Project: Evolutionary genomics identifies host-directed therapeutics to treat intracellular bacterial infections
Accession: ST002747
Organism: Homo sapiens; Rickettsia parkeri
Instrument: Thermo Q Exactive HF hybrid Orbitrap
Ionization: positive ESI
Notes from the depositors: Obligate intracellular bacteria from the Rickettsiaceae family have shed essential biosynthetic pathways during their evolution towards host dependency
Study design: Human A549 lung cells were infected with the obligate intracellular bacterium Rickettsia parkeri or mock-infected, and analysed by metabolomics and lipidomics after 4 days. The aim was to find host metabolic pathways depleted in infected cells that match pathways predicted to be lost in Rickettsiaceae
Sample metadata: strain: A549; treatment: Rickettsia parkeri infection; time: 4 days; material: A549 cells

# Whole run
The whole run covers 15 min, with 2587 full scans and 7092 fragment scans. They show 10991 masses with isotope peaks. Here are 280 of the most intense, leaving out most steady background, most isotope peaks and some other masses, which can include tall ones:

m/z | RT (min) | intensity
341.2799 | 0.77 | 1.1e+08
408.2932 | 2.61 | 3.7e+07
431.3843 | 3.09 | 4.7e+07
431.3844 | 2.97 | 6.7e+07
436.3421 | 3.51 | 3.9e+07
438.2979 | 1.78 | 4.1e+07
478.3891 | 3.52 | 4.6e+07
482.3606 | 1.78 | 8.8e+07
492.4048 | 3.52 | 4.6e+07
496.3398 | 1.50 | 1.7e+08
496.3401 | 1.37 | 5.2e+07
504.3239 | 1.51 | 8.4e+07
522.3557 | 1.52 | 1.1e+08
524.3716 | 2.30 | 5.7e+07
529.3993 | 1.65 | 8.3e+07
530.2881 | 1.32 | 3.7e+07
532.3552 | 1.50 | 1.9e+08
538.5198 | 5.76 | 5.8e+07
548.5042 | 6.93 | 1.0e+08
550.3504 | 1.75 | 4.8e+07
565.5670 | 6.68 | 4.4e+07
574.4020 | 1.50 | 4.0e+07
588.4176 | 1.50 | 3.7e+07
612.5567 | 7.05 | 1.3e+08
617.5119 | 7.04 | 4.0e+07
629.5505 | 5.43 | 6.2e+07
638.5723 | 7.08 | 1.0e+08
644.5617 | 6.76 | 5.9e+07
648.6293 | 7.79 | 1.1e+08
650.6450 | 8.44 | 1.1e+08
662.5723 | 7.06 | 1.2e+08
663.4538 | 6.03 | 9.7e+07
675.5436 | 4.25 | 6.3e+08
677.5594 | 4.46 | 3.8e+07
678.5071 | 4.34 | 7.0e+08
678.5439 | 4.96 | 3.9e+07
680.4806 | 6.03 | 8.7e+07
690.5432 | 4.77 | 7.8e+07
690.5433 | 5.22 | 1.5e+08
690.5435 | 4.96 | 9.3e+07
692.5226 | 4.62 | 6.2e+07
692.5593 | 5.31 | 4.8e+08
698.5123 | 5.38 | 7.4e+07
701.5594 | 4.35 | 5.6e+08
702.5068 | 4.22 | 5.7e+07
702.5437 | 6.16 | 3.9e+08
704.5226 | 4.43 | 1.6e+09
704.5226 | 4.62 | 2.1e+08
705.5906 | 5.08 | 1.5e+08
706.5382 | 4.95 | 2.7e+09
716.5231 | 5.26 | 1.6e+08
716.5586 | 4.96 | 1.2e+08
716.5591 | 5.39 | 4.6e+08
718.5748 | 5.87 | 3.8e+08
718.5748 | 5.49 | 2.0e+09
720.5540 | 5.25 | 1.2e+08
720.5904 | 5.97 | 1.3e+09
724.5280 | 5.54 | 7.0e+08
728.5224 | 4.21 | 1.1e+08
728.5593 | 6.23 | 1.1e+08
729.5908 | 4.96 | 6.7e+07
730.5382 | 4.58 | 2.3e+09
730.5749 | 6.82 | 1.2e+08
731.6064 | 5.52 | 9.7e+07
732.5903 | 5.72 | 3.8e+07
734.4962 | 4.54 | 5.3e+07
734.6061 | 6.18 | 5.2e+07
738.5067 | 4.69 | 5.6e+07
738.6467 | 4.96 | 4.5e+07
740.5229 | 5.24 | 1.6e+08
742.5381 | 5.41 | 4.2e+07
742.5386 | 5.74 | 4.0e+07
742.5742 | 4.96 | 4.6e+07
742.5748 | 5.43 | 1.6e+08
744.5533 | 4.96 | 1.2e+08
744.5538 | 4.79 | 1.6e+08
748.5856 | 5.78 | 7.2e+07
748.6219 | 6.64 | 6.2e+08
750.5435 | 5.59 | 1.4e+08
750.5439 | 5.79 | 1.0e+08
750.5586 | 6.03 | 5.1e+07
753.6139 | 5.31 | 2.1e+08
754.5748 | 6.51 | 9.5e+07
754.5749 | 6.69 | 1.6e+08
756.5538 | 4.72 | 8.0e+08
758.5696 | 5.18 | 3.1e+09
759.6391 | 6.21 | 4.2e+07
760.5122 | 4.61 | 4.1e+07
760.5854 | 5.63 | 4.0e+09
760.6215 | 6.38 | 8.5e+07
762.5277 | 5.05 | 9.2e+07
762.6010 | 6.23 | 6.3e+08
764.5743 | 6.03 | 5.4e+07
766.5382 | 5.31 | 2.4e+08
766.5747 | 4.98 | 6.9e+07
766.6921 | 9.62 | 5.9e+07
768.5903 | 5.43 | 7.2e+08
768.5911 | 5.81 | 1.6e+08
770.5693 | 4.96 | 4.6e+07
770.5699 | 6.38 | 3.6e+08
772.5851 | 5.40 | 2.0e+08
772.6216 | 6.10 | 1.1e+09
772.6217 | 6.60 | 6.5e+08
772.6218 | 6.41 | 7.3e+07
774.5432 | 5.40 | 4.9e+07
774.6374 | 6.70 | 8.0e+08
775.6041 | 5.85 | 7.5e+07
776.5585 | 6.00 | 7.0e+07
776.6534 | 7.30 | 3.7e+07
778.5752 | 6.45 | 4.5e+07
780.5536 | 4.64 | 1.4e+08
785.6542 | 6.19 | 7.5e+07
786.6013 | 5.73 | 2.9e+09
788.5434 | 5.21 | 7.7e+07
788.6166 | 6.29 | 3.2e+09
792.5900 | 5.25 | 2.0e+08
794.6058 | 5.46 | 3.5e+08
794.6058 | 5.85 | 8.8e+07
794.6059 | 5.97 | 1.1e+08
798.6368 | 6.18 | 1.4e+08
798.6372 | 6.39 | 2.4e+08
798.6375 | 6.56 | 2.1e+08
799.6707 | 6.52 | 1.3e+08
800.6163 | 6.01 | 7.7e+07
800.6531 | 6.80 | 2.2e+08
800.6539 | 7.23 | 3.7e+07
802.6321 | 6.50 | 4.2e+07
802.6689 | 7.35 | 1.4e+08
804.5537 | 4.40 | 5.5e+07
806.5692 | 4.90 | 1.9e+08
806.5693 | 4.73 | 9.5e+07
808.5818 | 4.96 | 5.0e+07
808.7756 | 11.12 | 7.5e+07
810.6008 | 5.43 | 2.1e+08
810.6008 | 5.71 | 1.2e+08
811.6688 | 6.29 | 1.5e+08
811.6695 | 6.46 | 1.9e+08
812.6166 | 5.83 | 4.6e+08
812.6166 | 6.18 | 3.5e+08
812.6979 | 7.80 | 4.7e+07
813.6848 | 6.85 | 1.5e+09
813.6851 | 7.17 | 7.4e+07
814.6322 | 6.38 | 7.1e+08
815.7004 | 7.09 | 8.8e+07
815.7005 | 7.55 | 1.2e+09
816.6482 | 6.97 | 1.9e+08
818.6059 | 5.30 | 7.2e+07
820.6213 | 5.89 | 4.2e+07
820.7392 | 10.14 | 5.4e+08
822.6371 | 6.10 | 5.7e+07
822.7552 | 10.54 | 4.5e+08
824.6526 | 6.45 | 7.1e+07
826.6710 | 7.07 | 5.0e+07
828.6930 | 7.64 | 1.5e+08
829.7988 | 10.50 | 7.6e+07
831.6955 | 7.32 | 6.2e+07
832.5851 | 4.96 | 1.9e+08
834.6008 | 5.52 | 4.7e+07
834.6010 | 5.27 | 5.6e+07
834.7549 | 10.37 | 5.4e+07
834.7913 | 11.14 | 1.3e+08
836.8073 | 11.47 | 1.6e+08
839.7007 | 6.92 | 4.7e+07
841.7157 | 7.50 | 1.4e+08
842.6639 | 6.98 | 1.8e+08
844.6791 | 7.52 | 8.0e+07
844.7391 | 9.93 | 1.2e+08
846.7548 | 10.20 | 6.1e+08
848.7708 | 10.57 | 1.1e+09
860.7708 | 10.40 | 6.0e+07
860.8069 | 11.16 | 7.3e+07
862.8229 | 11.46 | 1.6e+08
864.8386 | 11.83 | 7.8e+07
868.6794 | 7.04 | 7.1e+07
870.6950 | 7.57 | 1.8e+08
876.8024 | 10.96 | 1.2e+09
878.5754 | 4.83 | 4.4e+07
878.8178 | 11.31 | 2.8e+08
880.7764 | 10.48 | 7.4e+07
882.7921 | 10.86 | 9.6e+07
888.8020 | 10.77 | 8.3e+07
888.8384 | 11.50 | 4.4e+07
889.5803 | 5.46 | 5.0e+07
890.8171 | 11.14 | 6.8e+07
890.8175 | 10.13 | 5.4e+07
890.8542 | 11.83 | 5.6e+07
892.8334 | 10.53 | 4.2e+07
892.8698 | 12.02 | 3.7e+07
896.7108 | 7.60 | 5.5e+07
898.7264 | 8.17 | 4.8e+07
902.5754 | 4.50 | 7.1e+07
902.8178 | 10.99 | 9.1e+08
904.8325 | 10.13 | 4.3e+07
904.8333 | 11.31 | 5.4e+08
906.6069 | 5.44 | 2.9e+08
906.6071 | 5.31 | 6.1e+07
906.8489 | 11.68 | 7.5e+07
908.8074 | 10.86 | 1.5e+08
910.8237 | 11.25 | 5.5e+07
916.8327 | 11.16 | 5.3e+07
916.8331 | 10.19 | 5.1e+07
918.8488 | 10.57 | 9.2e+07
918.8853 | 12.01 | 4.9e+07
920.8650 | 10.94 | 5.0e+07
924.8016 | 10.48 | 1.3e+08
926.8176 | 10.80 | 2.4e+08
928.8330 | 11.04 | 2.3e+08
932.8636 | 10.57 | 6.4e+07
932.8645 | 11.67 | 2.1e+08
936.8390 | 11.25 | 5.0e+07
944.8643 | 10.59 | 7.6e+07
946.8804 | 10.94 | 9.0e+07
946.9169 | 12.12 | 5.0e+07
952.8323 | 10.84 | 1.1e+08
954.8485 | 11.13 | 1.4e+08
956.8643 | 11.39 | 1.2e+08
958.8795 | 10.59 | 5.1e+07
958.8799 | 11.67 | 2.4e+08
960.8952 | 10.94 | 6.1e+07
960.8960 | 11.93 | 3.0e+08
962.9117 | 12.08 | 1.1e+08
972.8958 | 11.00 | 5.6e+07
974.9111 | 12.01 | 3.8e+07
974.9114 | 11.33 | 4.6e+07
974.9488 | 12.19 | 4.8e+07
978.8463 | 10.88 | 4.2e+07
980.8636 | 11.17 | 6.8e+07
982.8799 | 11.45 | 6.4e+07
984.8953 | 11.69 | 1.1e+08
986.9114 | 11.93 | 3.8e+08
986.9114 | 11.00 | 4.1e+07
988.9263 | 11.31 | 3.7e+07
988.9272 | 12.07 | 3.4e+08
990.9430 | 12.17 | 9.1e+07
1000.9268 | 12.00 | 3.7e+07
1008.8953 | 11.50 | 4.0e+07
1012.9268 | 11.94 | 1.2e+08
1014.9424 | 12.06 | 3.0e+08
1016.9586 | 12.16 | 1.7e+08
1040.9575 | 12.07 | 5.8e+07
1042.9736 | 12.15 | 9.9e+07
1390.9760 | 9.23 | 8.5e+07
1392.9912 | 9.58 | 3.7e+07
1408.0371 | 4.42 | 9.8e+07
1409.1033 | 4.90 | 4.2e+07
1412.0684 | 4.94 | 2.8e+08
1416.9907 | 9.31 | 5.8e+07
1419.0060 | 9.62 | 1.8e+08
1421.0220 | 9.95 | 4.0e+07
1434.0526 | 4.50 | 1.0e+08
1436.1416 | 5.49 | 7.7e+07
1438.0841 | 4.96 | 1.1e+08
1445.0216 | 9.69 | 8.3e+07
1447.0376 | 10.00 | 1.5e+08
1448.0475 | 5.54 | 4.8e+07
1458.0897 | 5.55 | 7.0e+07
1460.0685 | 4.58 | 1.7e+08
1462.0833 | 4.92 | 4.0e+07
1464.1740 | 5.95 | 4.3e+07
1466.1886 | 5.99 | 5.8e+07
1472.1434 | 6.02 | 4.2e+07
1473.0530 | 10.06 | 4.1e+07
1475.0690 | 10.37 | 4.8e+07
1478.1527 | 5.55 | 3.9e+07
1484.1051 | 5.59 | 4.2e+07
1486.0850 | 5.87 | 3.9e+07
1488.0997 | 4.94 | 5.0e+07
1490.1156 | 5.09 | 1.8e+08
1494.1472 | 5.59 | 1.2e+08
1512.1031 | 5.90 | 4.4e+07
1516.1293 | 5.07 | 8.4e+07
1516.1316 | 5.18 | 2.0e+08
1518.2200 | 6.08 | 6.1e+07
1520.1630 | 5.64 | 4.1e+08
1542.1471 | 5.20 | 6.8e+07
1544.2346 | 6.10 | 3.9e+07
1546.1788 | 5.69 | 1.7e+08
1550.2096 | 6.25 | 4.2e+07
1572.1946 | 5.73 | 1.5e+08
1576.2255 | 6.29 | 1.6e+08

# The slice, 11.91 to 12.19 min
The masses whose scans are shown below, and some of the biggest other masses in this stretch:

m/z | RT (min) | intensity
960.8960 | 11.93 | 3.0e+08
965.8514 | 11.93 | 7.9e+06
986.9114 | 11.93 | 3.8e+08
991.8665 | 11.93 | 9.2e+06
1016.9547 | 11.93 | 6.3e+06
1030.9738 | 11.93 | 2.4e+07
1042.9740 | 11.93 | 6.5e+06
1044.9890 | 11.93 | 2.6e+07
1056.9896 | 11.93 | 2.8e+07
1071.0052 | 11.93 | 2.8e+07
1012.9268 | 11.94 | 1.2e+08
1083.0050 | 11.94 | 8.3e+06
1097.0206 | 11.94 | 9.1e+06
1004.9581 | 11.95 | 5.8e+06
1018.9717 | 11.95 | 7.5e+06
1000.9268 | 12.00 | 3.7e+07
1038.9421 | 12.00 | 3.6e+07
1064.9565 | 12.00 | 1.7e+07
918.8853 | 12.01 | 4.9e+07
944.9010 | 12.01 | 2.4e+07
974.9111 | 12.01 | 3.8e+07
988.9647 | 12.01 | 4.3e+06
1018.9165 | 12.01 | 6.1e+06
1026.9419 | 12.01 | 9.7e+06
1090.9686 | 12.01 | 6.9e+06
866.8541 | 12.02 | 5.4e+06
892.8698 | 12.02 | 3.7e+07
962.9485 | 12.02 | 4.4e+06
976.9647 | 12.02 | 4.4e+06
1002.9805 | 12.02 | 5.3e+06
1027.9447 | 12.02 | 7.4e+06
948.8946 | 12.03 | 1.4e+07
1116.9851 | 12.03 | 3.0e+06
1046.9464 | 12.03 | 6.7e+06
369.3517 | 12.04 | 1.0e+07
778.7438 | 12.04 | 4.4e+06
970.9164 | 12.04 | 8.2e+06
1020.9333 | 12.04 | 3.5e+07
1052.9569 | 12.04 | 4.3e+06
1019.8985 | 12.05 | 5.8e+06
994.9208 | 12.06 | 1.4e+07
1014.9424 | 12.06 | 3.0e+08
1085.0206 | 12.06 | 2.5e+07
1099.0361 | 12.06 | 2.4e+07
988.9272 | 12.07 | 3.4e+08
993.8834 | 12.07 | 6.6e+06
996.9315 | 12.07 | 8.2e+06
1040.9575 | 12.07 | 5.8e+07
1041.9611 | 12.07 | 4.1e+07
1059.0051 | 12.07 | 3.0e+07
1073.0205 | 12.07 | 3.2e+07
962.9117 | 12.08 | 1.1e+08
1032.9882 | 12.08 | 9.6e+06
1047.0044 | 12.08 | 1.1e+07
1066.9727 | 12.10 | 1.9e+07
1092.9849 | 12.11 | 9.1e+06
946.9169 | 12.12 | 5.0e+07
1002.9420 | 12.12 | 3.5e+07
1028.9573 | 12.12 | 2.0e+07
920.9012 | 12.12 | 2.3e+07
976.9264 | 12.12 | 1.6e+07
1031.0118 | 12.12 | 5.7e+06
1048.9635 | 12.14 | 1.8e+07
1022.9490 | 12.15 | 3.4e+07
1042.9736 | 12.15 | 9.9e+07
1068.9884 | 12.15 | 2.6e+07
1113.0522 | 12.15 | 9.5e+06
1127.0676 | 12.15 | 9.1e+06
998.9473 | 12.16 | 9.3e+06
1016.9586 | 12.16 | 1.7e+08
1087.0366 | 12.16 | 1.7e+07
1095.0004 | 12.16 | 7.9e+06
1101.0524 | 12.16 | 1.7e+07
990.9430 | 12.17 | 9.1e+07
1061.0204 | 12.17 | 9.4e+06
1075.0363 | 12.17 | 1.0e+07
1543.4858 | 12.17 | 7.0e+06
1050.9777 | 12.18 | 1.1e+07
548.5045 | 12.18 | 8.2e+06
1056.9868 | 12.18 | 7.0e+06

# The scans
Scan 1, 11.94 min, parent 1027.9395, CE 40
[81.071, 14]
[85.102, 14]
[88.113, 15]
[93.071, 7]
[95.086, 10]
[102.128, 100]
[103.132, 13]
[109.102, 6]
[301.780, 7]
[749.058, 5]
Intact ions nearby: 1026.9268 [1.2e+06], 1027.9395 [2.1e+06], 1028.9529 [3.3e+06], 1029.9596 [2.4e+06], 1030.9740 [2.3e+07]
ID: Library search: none. No confident formula. Fragments with one fitting formula: 102.128 C6H16N+, 95.086 C7H11+, 88.113 C5H14N+, 85.102 C6H13+, 81.071 C6H9+.

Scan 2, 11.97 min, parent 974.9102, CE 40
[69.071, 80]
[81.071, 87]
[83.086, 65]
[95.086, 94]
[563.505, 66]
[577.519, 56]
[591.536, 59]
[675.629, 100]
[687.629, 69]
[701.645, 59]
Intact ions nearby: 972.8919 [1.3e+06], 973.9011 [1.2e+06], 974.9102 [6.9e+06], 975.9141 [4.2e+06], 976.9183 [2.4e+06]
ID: Assigned product ions: 95.086 C7H11+, 83.086 C6H11+, 81.071 C6H9+, 69.071 C5H9+. Composition C62H120NO6+; not identified further. (p = 0.99) Likely class: Glycerolipids.

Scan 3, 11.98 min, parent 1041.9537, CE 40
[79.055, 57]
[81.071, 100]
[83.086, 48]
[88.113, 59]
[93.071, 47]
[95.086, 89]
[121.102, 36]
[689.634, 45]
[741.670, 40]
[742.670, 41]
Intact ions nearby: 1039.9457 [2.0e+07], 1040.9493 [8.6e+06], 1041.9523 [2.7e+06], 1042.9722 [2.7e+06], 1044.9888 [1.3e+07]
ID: Best ion formula, uncertain: C66H125N2O6+. Another ion of the same compound would help confirm this. (p = 0.69)

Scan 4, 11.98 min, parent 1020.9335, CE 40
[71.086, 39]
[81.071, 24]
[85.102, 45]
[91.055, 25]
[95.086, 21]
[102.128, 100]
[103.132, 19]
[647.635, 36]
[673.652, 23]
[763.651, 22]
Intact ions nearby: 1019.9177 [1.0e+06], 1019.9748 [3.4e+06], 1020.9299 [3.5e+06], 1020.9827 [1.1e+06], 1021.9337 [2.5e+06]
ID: Best ion formula, uncertain: C67H122NO5+. Another ion of the same compound would help confirm this. (p = 0.80)

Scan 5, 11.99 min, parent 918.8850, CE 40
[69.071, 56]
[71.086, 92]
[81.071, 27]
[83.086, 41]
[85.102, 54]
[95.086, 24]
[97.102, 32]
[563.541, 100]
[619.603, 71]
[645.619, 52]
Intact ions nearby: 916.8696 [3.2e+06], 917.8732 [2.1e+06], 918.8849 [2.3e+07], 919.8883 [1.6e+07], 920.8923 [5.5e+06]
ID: Assigned product ions: 85.102 C6H13+, 71.086 C5H11+, 69.071 C5H9+. Composition C59H116NO5+; not identified further. (p = 0.97) Likely class: Glycerolipids.

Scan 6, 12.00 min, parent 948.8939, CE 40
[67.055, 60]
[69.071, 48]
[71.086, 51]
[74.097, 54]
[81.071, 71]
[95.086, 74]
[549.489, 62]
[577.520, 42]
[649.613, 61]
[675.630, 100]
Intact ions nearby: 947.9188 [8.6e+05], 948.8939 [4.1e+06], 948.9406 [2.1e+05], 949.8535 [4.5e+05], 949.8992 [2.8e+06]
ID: Assigned ions: 95.086 C7H11+, 81.071 C6H9+, 71.086 C5H11+, 69.071 C5H9+, 67.055 C5H7+. Composition C60H118NO6+; not identified further. (p = 0.98) Likely class: Glycerolipids.

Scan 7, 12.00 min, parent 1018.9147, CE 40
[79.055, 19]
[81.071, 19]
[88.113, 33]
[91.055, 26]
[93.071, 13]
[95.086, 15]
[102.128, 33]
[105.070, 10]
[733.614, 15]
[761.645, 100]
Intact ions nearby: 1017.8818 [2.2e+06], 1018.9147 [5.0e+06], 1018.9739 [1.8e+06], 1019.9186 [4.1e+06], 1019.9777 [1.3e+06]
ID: Best ion formula, uncertain: C67H120NO5+. Another ion of the same compound would help confirm this. (p = 0.63)

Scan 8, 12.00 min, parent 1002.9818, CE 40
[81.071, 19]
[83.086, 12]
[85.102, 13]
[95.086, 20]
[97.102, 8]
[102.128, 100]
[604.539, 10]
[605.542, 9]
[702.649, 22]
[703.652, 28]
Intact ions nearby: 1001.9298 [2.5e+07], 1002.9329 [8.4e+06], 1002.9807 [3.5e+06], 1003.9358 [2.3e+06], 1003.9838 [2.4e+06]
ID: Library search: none. No confident formula. Fragments with one fitting formula: 102.128 C6H16N+, 95.086 C7H11+, 85.102 C6H13+, 83.086 C6H11+, 81.071 C6H9+. The spectrum may be mixed.

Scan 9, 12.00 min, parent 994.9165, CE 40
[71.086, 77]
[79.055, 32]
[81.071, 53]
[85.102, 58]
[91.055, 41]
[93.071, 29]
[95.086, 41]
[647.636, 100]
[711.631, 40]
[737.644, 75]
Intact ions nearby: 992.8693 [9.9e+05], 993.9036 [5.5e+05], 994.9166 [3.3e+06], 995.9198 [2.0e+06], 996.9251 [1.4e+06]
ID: Fragment formulas: 647.636 C43H83O3+, 71.086 C5H11+. Best ion formula, uncertain: C65H120NO5+. (p = 0.52)

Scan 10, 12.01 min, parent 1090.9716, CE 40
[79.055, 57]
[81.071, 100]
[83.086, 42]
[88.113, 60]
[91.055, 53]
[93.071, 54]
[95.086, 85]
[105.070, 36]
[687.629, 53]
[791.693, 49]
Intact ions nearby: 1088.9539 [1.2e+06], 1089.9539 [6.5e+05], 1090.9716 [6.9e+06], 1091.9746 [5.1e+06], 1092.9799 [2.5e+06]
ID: Best ion formula, uncertain: C69H129NNaO6+. Another ion of the same compound would help confirm this. (p = 0.71)

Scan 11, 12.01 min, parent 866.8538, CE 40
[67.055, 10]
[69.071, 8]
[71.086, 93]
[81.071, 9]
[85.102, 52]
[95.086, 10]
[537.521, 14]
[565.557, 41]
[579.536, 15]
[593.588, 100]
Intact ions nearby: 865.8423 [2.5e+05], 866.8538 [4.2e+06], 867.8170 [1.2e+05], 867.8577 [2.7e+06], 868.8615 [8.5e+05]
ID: Fragments: 85.102 C6H13+, 71.086 C5H11+. Best ion formula, uncertain: C55H112NO5+.

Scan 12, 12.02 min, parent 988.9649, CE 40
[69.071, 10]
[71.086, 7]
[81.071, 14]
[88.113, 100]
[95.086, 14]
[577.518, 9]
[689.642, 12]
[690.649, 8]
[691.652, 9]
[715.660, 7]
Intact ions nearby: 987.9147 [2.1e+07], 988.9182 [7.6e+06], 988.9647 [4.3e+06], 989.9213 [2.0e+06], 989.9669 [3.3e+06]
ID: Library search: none. No confident formula. Fragments with one fitting formula: 95.086 C7H11+, 88.113 C5H14N+, 81.071 C6H9+, 71.086 C5H11+, 69.071 C5H9+. The spectrum may be mixed.

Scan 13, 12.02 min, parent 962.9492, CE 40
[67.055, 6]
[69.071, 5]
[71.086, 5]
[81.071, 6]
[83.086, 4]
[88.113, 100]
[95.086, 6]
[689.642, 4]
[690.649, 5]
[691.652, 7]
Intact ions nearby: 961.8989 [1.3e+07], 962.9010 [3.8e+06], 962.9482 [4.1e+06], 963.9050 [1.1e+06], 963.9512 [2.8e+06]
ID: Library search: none. No confident formula. Fragments with one fitting formula: 95.086 C7H11+, 88.113 C5H14N+, 81.071 C6H9+, 71.086 C5H11+, 67.055 C5H7+.

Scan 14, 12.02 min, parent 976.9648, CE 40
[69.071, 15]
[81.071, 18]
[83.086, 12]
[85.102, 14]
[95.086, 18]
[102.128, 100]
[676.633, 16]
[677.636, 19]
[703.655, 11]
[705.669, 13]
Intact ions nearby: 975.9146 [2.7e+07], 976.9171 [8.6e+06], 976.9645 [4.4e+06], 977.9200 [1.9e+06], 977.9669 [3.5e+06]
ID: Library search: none. No confident formula. Fragments with one fitting formula: 102.128 C6H16N+, 95.086 C7H11+, 85.102 C6H13+, 81.071 C6H9+, 69.071 C5H9+. The spectrum may be mixed.

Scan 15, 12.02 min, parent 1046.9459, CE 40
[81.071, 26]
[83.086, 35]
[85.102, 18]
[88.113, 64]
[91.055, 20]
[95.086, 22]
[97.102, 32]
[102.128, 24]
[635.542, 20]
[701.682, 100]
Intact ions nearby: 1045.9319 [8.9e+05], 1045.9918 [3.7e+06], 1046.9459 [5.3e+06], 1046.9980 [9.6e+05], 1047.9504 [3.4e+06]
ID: Peaks explained: 97.102 C7H13+, 95.086 C7H11+, 83.086 C6H11+, 81.071 C6H9+. Best ion formula, uncertain: C69H124NO5+. (p = 0.61)

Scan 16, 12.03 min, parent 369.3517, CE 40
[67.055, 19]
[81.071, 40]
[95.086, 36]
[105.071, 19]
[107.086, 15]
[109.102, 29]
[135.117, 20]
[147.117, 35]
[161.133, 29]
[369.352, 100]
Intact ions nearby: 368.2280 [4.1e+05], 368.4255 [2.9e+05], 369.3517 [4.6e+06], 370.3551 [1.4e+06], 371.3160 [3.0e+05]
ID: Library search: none. No confident formula. Fragments with one fitting formula: 109.102 C8H13+, 105.071 C8H9+, 95.086 C7H11+, 81.071 C6H9+, 67.055 C5H7+.

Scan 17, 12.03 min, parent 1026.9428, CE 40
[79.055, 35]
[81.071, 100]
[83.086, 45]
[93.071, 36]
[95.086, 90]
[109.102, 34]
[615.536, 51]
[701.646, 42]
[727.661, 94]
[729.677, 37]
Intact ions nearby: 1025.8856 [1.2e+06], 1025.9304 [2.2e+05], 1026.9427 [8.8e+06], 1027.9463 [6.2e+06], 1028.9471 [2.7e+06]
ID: Assigned product ions: 109.102 C8H13+, 95.086 C7H11+, 93.071 C7H9+, 83.086 C6H11+, 81.071 C6H9+, 79.055 C6H7+. Best ion formula, uncertain: C66H124NO6+.

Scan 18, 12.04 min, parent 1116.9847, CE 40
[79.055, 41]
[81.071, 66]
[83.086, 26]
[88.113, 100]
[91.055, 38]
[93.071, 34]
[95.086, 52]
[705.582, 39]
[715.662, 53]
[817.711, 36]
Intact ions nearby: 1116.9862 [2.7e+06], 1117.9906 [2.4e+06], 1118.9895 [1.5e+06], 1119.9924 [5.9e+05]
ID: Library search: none. No confident formula. Fragments with one fitting formula: 95.086 C7H11+, 91.055 C7H7+, 88.113 C5H14N+, 81.071 C6H9+, 79.055 C6H7+.

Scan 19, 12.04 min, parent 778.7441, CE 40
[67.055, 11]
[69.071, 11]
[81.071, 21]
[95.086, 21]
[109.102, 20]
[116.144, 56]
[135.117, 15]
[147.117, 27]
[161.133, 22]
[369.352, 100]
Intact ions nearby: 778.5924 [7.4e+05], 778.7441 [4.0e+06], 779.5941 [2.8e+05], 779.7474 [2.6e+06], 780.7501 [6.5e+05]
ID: Composition C53H96NO2+; not identified further. (p = 1.00) Likely class: Steroids and steroid derivatives.

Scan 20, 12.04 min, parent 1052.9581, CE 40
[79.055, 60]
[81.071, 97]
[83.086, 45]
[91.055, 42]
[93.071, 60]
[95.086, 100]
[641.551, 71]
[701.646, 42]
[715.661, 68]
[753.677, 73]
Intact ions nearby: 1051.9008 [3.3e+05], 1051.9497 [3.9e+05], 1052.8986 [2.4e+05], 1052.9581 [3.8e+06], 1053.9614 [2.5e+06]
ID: Assigned ions: 95.086 C7H11+, 93.071 C7H9+, 91.055 C7H7+, 83.086 C6H11+, 81.071 C6H9+, 79.055 C6H7+. Best ion formula, uncertain: C68H126NO6+. (p = 0.61)

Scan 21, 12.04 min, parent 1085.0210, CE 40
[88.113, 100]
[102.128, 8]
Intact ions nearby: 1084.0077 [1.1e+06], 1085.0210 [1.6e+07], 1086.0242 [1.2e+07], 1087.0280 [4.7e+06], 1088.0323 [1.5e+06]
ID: Best ion formula, uncertain: C70H134NO6+. (p = 0.79)

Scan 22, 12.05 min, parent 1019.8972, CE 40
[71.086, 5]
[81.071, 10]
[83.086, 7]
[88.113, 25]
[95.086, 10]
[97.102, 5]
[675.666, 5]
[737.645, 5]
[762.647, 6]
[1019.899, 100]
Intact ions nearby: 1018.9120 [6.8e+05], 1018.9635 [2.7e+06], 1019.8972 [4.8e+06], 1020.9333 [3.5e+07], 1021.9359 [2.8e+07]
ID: Composition C65H120NaO6+; not identified further. (p = 0.97) Likely class: Glycerolipids. Another ion of the same compound would help confirm this.

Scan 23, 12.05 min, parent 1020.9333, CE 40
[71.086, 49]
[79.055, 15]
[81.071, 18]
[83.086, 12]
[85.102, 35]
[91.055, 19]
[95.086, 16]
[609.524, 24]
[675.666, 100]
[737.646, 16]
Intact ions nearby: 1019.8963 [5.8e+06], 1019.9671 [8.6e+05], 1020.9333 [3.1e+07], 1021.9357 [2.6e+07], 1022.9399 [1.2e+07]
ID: Best ion formula, uncertain: C67H122NO5+. Another ion of the same compound would help confirm this. (p = 0.77)

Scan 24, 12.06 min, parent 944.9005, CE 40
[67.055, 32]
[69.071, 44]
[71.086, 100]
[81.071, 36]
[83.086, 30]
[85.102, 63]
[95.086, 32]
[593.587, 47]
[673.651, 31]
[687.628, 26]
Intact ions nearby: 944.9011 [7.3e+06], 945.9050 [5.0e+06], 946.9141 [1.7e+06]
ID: Fragment formulas: 85.102 C6H13+, 71.086 C5H11+. Best ion formula, uncertain: C61H118NO5+.

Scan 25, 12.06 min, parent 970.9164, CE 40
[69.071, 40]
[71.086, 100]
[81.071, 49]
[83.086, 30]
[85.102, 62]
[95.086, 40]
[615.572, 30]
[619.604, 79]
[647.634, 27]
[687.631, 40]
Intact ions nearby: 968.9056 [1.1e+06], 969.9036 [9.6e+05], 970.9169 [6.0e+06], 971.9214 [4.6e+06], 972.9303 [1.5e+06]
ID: Best ion formula, uncertain: C63H120NO5+. Another ion of the same compound would help confirm this. (p = 0.85)

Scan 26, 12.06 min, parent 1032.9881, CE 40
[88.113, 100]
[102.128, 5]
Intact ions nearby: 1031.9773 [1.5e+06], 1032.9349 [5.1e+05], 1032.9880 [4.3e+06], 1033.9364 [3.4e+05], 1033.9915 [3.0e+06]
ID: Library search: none. No confident formula. Fragments with one fitting formula: 102.128 C6H16N+, 88.113 C5H14N+.

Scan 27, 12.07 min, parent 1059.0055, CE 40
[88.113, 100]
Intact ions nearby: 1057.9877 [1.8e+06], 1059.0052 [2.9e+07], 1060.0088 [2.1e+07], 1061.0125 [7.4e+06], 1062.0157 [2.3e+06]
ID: Best ion formula, uncertain: C68H132NO6+. (p = 0.72)

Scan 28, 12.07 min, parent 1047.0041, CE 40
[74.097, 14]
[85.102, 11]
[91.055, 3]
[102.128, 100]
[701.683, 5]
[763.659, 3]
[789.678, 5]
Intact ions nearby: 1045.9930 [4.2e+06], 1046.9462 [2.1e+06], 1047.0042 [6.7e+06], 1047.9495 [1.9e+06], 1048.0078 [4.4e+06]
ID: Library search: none. No confident formula. Fragments with one fitting formula: 102.128 C6H16N+, 85.102 C6H13+, 74.097 C4H12N+.

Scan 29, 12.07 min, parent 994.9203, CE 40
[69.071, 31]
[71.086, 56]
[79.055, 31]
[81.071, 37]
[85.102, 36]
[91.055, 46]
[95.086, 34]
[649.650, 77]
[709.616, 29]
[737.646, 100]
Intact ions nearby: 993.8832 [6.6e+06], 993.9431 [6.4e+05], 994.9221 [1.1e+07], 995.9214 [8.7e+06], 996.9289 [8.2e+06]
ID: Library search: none. No confident formula. Fragments with one fitting formula: 95.086 C7H11+, 91.055 C7H7+, 85.102 C6H13+, 81.071 C6H9+, 71.086 C5H11+.

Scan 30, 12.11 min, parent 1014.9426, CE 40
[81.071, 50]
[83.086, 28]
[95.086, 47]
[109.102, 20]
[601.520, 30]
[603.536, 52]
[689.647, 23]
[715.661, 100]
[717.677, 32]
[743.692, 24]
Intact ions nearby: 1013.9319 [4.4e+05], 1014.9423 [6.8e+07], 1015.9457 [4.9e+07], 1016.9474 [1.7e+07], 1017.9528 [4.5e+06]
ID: Assigned ions: 689.647 C45H85O4+, 109.102 C8H13+, 95.086 C7H11+, 83.086 C6H11+, 81.071 C6H9+. Lipid: TG 62:3 (C65H120O6, [M+NH4]+).

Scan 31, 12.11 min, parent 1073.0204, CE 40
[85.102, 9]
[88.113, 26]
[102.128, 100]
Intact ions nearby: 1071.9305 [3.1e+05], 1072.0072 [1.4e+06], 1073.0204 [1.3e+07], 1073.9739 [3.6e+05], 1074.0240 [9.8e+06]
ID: Best ion formula, uncertain: C69H134NO6+. (p = 0.66)

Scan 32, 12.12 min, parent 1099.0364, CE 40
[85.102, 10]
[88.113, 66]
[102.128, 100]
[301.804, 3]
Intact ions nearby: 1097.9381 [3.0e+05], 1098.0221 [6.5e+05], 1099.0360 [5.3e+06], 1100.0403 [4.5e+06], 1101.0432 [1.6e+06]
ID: Best ion formula, uncertain: C71H136NO6+. This scan alone may not settle the call. (p = 0.85)

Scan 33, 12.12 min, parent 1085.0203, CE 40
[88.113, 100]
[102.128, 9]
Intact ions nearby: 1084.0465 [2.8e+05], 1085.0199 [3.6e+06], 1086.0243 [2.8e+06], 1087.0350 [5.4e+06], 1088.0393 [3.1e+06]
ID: Best ion formula, uncertain: C70H134NO6+. (p = 0.79)

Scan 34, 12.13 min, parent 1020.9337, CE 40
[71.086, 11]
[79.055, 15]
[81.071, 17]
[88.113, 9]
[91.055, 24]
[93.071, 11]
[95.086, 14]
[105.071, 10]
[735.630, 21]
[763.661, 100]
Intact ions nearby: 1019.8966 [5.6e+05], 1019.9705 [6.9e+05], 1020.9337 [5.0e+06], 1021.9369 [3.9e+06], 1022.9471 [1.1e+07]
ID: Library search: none. No confident formula. Fragments with one fitting formula: 95.086 C7H11+, 91.055 C7H7+, 81.071 C6H9+, 79.055 C6H7+, 71.086 C5H11+.

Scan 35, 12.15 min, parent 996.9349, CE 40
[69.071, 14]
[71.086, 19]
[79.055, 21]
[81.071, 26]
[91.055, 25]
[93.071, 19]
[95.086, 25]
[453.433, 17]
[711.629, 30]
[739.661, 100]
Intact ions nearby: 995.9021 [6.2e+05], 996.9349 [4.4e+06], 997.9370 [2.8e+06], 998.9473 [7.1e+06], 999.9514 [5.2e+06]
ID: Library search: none. No confident formula. Fragments with one fitting formula: 95.086 C7H11+, 93.071 C7H9+, 91.055 C7H7+, 81.071 C6H9+, 79.055 C6H7+.

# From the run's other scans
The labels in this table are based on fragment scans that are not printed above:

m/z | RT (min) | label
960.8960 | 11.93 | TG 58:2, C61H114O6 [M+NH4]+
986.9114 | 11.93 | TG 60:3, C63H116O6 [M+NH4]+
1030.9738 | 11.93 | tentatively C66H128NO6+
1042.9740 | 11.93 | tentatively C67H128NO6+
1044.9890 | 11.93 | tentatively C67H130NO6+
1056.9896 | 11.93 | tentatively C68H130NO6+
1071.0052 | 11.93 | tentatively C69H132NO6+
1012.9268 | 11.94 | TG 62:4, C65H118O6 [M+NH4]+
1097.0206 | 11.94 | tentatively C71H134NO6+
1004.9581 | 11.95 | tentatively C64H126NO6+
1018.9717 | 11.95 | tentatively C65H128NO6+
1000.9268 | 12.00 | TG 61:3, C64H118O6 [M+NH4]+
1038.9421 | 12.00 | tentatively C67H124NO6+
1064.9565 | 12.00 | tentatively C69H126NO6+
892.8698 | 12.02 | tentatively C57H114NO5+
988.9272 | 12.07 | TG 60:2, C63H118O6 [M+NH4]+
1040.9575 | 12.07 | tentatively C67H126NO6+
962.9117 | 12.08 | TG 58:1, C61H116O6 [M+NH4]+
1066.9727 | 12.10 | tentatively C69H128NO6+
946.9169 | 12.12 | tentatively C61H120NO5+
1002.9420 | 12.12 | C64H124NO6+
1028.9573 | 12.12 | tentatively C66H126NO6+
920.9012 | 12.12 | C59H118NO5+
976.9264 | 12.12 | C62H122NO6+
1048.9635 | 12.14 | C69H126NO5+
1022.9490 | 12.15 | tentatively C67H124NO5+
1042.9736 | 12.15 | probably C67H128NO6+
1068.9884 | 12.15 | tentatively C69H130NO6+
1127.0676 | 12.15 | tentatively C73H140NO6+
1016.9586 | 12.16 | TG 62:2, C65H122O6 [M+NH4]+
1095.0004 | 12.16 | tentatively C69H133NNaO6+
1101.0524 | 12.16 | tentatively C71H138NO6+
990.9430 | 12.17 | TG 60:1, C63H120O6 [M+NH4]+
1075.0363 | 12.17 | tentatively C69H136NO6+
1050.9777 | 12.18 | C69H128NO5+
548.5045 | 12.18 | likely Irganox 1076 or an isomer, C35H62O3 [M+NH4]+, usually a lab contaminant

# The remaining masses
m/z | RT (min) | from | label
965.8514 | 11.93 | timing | probably [M+Na]+ of the molecule that gives 960.8960 (TG 58:2)
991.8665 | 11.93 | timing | probably [M+Na]+ of the molecule that gives 986.9114 (TG 60:3)
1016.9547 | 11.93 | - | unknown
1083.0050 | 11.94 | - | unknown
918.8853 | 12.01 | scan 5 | C59H116NO5+
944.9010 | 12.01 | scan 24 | tentatively C61H118NO5+
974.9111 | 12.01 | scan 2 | C62H120NO6+
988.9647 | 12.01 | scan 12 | unknown
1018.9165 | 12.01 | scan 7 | tentatively C67H120NO5+
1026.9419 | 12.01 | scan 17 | tentatively C66H124NO6+
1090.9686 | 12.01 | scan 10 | tentatively C69H129NNaO6+
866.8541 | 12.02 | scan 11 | tentatively C55H112NO5+
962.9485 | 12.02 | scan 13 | unknown
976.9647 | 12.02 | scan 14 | unknown
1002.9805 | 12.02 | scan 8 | unknown
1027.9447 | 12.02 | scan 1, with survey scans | probably an isotope peak of 1026.9419
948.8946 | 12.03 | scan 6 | C60H118NO6+
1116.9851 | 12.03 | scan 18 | unknown
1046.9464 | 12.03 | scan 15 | tentatively C69H124NO5+
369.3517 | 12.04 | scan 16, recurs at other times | unknown (perhaps background, or a peak's tail)
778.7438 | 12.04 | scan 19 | C53H96NO2+
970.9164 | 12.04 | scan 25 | tentatively C63H120NO5+
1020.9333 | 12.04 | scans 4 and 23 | tentatively C67H122NO5+
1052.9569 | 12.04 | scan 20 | tentatively C68H126NO6+
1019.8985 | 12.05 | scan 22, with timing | probably [M+Na]+ of the molecule that gives 1014.9424 (TG 62:3)
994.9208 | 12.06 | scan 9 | tentatively C65H120NO5+
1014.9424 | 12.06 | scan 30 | TG 62:3, C65H120O6 [M+NH4]+
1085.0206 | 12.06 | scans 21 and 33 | tentatively C70H134NO6+
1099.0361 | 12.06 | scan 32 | tentatively C71H136NO6+
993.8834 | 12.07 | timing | probably [M+Na]+ of the molecule that gives 988.9272 (TG 60:2)
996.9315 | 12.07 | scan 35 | unknown
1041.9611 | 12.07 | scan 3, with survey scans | probably an isotope peak of 1040.9575, and not the ion that its scan alone suggests
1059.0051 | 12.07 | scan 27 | tentatively C68H132NO6+
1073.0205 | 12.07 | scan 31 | tentatively C69H134NO6+
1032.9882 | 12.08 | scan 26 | unknown
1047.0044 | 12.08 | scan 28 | unknown
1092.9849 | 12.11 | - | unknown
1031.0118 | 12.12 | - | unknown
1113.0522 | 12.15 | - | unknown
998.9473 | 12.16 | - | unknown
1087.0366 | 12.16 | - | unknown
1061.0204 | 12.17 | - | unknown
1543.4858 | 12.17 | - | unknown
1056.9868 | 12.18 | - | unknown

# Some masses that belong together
- At 11.93 min, 2 masses probably come from one molecule, TG 60:3 (C63H116O6): 986.9114 [M+NH4]+ and 991.8665 [M+Na]+.
- At 11.93 min, 2 masses probably come from one molecule, TG 58:2 (C61H114O6): 960.8960 [M+NH4]+ and 965.8514 [M+Na]+.
- At 12.06 min, 2 masses probably come from one molecule, TG 62:3 (C65H120O6): 1014.9424 [M+NH4]+ and 1019.8985 [M+Na]+.
- At 12.07 min, 2 masses probably come from one molecule, TG 60:2 (C63H118O6): 988.9272 [M+NH4]+ and 993.8834 [M+Na]+.